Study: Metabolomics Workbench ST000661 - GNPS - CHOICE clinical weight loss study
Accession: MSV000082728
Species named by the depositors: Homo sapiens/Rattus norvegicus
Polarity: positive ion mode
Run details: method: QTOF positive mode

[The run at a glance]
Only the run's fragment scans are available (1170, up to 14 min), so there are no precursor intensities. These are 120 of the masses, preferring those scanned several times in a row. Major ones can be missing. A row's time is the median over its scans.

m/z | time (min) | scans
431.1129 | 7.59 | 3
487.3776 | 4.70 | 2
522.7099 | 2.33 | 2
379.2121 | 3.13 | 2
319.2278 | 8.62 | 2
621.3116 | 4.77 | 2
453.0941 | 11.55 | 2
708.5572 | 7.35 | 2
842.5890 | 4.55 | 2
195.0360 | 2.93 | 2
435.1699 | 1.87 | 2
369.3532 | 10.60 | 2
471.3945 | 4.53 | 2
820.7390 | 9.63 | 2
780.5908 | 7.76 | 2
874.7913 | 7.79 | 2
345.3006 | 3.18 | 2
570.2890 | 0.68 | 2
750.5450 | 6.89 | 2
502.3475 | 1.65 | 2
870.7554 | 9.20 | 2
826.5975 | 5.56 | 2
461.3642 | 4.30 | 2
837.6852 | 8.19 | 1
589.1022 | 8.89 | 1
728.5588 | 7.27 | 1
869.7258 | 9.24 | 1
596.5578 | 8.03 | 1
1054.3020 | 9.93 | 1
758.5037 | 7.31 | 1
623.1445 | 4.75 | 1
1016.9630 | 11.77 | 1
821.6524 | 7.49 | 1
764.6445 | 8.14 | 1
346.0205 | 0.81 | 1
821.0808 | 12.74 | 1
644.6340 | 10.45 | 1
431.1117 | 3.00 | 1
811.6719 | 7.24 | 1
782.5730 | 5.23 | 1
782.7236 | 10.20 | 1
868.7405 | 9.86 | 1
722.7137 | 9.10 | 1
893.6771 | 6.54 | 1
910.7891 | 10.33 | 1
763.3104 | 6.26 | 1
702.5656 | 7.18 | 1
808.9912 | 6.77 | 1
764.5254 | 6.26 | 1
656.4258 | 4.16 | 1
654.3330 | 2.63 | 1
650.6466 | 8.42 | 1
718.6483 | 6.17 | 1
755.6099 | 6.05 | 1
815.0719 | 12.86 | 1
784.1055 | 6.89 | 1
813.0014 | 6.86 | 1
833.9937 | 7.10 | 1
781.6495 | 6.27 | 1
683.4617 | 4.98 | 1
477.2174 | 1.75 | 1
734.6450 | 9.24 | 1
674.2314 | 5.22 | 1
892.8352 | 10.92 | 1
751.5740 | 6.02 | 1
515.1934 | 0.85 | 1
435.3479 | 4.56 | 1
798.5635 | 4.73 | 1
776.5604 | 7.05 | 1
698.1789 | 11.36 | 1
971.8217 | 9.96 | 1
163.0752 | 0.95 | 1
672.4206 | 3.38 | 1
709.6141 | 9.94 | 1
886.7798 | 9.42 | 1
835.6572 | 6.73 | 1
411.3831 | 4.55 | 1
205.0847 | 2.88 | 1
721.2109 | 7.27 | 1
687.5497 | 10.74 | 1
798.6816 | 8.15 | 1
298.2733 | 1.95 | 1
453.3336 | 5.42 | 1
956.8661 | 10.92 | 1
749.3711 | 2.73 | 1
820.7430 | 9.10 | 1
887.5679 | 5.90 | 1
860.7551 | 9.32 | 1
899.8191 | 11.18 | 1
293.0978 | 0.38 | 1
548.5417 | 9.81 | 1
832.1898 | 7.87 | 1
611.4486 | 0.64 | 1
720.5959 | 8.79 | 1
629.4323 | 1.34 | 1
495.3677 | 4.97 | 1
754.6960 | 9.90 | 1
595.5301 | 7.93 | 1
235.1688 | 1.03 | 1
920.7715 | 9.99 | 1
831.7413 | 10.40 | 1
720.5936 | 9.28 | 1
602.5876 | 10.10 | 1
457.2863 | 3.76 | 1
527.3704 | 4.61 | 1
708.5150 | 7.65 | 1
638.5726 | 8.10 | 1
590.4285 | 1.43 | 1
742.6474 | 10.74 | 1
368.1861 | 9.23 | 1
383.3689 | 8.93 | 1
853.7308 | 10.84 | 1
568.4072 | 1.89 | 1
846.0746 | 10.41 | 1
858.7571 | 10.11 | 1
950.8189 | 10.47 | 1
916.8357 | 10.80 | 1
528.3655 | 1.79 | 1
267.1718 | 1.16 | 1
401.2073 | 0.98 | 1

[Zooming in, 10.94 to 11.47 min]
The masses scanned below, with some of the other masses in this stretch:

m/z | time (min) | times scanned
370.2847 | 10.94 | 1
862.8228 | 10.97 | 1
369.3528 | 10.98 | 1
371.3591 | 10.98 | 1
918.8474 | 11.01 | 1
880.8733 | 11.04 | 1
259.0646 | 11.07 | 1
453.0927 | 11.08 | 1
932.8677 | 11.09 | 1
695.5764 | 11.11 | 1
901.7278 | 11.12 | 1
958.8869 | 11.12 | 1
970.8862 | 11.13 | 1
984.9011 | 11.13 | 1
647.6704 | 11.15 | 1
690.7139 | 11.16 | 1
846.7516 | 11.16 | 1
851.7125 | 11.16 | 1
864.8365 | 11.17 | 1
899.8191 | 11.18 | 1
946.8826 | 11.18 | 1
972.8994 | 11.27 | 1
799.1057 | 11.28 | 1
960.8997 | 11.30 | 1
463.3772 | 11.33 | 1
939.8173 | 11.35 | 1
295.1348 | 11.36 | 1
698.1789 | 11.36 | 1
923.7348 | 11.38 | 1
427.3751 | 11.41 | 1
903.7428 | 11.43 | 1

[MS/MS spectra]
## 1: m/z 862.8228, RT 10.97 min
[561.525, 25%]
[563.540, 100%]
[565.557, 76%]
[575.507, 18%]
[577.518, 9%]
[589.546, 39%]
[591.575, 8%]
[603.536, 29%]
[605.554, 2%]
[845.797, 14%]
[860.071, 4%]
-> The ion is C55H108NO5+. Confidence 1.00. Likely class: Glycerolipids.
Annotated peaks:
561.525 C37H69O3+
563.540 C37H71O3+
565.557 C37H73O3+
577.518 C37H69O4+
591.575 C39H75O3+
845.797 C55H105O5+ (loss of NH3)

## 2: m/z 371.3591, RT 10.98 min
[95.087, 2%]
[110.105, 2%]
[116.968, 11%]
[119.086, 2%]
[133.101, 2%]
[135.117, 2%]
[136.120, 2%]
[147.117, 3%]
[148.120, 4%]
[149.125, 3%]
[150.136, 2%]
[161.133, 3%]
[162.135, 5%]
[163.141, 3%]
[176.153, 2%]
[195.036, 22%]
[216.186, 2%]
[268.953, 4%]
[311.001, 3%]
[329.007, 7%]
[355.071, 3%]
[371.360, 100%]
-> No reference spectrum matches. No confident formula. Low-mass fragments fit 161.133 C12H17+, 147.117 C11H15+, 133.101 C10H13+, 119.086 C9H11+, 95.087 C7H11+.

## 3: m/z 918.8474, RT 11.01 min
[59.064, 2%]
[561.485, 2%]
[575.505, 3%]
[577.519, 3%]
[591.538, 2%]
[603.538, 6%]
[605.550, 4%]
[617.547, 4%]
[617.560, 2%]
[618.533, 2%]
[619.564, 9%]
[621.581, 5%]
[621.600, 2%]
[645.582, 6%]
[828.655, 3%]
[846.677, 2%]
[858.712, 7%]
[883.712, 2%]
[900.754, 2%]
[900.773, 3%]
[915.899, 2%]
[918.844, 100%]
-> The ion is C58H112NO6+. Confidence 0.97. Likely class: Glycerolipids.
Annotated peaks:
561.485 C36H65O4+
575.505 C37H67O4+
577.519 C37H69O4+
591.538 C38H71O4+
603.538 C39H71O4+
605.550 C39H73O4+
617.547 C40H73O4+
619.564 C40H75O4+
621.581 C40H77O4+
645.582 C42H77O4+
918.844 C58H112NO6+ (precursor)

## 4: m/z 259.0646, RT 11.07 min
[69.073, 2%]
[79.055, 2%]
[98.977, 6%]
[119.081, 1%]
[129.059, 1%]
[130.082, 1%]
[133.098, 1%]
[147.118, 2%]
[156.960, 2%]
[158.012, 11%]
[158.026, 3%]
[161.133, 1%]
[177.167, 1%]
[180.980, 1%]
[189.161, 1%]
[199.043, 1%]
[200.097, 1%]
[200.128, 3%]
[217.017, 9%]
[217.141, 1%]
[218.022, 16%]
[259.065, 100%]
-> Probably not a sample metabolite as such: iron adduct ion, FeC13H17NO+. Confidence 0.67.

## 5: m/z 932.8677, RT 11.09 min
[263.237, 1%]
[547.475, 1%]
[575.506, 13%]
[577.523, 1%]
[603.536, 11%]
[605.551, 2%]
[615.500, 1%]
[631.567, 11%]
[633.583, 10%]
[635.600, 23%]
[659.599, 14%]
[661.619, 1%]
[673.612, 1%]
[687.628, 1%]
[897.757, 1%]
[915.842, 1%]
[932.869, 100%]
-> Lipid: TG 56:2 (C59H110O6, [M+NH4]+).
Annotated peaks:
547.475 C35H63O4+
575.506 C37H67O4+
577.523 C37H69O4+
603.536 C39H71O4+
605.551 C39H73O4+
631.567 C41H75O4+
633.583 C41H77O4+
635.600 C41H79O4+
659.599 C43H79O4+
661.619 C43H81O4+
687.628 C45H83O4+
915.842 C59H111O6+ (loss of NH3)
932.869 C59H114NO6+ (precursor)

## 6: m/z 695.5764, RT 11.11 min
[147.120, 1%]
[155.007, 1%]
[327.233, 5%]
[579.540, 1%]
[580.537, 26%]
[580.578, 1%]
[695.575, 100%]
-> Tentative composition C47H76NaO2+. This ion alone may not settle the call.

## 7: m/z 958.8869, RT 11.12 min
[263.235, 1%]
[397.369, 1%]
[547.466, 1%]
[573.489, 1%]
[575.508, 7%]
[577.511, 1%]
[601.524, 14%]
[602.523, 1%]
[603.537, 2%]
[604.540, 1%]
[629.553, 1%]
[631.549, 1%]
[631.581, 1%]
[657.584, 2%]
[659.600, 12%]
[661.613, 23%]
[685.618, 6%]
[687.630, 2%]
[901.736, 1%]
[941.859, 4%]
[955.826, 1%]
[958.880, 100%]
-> [M+NH4]+ of TG 58:3, C61H112O6 (rule-based lipid annotation). Sum composition; the individual chains are not resolved.
Annotated peaks:
573.489 C37H65O4+
575.508 C37H67O4+
601.524 C39H69O4+
603.537 C39H71O4+
629.553 C41H73O4+
657.584 C43H77O4+
659.600 C43H79O4+
661.613 C43H81O4+
685.618 C45H81O4+
687.630 C45H83O4+
941.859 C61H113O6+ (loss of NH3)
958.880 C61H116NO6+ (precursor)

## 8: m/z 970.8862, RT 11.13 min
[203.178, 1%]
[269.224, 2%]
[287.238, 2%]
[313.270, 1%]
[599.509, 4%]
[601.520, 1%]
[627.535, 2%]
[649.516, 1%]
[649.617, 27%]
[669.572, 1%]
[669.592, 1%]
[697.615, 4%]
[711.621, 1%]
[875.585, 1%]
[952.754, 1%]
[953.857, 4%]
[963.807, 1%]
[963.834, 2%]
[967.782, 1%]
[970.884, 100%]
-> Lipid: TG 59:4 (C62H112O6, [M+NH4]+). Sum composition; the individual chains are not resolved.
Annotated peaks:
203.178 C15H23+
287.238 C20H31O+
599.509 C39H67O4+
627.535 C41H71O4+
649.617 C42H81O4+
697.615 C46H81O4+
953.857 C62H113O6+ (loss of NH3)
970.884 C62H116NO6+ (precursor)

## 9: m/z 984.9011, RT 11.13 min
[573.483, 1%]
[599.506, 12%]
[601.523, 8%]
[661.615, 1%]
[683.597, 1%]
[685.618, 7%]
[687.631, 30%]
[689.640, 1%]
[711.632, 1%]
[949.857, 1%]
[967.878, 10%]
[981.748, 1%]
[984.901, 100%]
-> Level 3: TG 60:4 | C63H114O6 | [M+NH4]+.
Annotated peaks:
599.506 C39H67O4+
601.523 C39H69O4+
685.618 C45H81O4+
687.631 C45H83O4+
967.878 C63H115O6+ (loss of NH3)
984.901 C63H118NO6+ (precursor)

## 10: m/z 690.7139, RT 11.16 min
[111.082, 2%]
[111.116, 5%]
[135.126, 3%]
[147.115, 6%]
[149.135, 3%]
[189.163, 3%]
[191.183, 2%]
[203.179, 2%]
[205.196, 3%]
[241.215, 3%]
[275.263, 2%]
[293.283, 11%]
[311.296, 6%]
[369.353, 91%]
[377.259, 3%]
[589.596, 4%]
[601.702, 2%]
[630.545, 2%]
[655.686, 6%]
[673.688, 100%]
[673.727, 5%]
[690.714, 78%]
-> Formula C46H88O2 ([M+NH4]+), rings plus double bonds: 3. No structure assigned.
Annotated peaks:
111.116 C8H15+
293.283 C20H37O+
311.296 C20H39O2+
369.353 C27H45+
673.688 C46H89O2+ (loss of NH3)
690.714 C46H92NO2+ (precursor)

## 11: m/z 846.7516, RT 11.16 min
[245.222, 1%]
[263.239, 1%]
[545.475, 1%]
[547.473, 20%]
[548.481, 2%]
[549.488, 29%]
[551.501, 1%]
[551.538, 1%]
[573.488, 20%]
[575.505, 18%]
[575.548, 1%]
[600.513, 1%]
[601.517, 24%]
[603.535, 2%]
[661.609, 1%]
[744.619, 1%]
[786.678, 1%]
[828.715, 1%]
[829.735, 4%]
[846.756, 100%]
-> Ion C53H100NO6+, likely [M+NH4]+ of C53H96O6; structure open. Confidence 1.00. Likely class: Glycerolipids.
Annotated peaks:
547.473 C35H63O4+
549.488 C35H65O4+
573.488 C37H65O4+
575.505 C37H67O4+
601.517 C39H69O4+
603.535 C39H71O4+
661.609 C43H81O4+ (loss of C10H19NO2)
829.735 C53H97O6+ (loss of NH3)
846.756 C53H100NO6+ (precursor)

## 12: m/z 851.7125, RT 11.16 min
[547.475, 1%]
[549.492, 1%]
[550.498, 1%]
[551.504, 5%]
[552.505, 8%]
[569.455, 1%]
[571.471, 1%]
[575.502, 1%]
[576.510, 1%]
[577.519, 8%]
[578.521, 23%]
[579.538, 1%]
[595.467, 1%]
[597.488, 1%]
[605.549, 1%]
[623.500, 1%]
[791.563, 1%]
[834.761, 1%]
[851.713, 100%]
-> Comes out with scan 11, and the two masses fit one molecule, C53H96O6, as [M+NH4]+ there and [M+Na]+ here. The ion is then C53H96NaO6+.
Annotated peaks:
549.492 C35H65O4+
595.467 C37H64NaO4+
851.713 C53H96NaO6+ (precursor)

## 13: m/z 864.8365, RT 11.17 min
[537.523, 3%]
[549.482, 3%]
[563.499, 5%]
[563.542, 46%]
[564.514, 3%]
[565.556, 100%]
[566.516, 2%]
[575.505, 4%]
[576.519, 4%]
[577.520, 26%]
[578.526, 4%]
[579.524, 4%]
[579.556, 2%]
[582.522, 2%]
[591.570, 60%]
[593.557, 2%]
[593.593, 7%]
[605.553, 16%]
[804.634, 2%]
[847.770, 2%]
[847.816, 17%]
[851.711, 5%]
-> Tentative composition C55H110NO5+.
Annotated peaks:
563.542 C37H71O3+
565.556 C37H73O3+
591.570 C39H75O3+
847.816 C55H107O5+ (loss of NH3)

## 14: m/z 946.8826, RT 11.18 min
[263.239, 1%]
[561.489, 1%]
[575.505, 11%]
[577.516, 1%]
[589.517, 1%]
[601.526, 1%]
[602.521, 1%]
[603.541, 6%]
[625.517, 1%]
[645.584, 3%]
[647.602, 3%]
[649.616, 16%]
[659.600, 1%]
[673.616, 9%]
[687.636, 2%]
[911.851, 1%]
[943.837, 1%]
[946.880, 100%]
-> [M+NH4]+ of TG 57:2, C60H112O6 (rule-based lipid annotation). Only the total of carbons and double bonds is known.
Annotated peaks:
561.489 C36H65O4+
575.505 C37H67O4+
577.516 C37H69O4+
589.517 C38H69O4+
603.541 C39H71O4+
645.584 C42H77O4+
647.602 C42H79O4+
649.616 C42H81O4+
659.600 C43H79O4+
673.616 C44H81O4+
911.851 C60H111O5+ (loss of H2O + NH3)
946.880 C60H116NO6+ (precursor)

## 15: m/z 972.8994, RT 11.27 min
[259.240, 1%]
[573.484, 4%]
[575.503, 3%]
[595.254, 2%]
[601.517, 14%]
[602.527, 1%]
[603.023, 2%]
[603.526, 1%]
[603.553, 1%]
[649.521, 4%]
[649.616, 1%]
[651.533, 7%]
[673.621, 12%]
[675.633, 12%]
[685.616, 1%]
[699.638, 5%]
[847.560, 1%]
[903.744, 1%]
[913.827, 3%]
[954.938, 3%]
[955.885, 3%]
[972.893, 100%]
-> The ion is C62H118NO6+. Confidence 1.00. Likely class: Glycerolipids.
Annotated peaks:
575.503 C37H67O4+
601.517 C39H69O4+
603.553 C36H75O6+
649.616 C42H81O4+
675.633 C44H83O4+
685.616 C45H81O4+
913.827 C59H109O6+ (loss of C3H9N)
972.893 C62H118NO6+ (precursor)

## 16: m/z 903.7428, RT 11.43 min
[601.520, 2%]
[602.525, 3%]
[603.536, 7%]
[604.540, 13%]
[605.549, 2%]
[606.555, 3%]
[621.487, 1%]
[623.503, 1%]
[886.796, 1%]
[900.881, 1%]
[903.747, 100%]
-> Tentative composition C57H100NaO6+.

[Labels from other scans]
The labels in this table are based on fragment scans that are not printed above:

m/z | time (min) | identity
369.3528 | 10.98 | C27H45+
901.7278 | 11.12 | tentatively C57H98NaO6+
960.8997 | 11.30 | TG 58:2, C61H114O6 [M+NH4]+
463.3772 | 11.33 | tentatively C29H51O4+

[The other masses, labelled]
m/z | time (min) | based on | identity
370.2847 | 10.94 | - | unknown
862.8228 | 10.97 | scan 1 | C55H108NO5+
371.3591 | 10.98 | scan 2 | unknown
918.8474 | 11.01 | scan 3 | C58H112NO6+
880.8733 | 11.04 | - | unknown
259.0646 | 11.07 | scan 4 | probably an iron adduct ion
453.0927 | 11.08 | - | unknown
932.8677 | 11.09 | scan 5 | TG 56:2, C59H110O6 [M+NH4]+
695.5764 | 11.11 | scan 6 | tentatively C47H76NaO2+
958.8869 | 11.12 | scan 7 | TG 58:3, C61H112O6 [M+NH4]+
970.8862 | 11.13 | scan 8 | TG 59:4, C62H112O6 [M+NH4]+
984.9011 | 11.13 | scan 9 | TG 60:4, C63H114O6 [M+NH4]+
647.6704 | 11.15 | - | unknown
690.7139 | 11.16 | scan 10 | probably C46H88O2 [M+NH4]+
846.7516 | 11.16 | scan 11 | probably C53H96O6 [M+NH4]+
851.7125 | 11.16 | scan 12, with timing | probably [M+Na]+ of the molecule that gives 846.7516 (C53H96O6)
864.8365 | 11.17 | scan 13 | tentatively C55H110NO5+
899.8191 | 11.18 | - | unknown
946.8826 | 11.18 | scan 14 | TG 57:2, C60H112O6 [M+NH4]+
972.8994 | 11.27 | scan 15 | C62H118NO6+
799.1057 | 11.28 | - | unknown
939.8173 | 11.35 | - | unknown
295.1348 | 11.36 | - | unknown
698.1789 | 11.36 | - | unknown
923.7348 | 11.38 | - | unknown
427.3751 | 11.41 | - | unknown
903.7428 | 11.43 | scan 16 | tentatively C57H100NaO6+

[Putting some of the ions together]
- At 11.16 min, 2 masses probably come from one molecule, C53H96O6: 846.7516 [M+NH4]+ and 851.7125 [M+Na]+.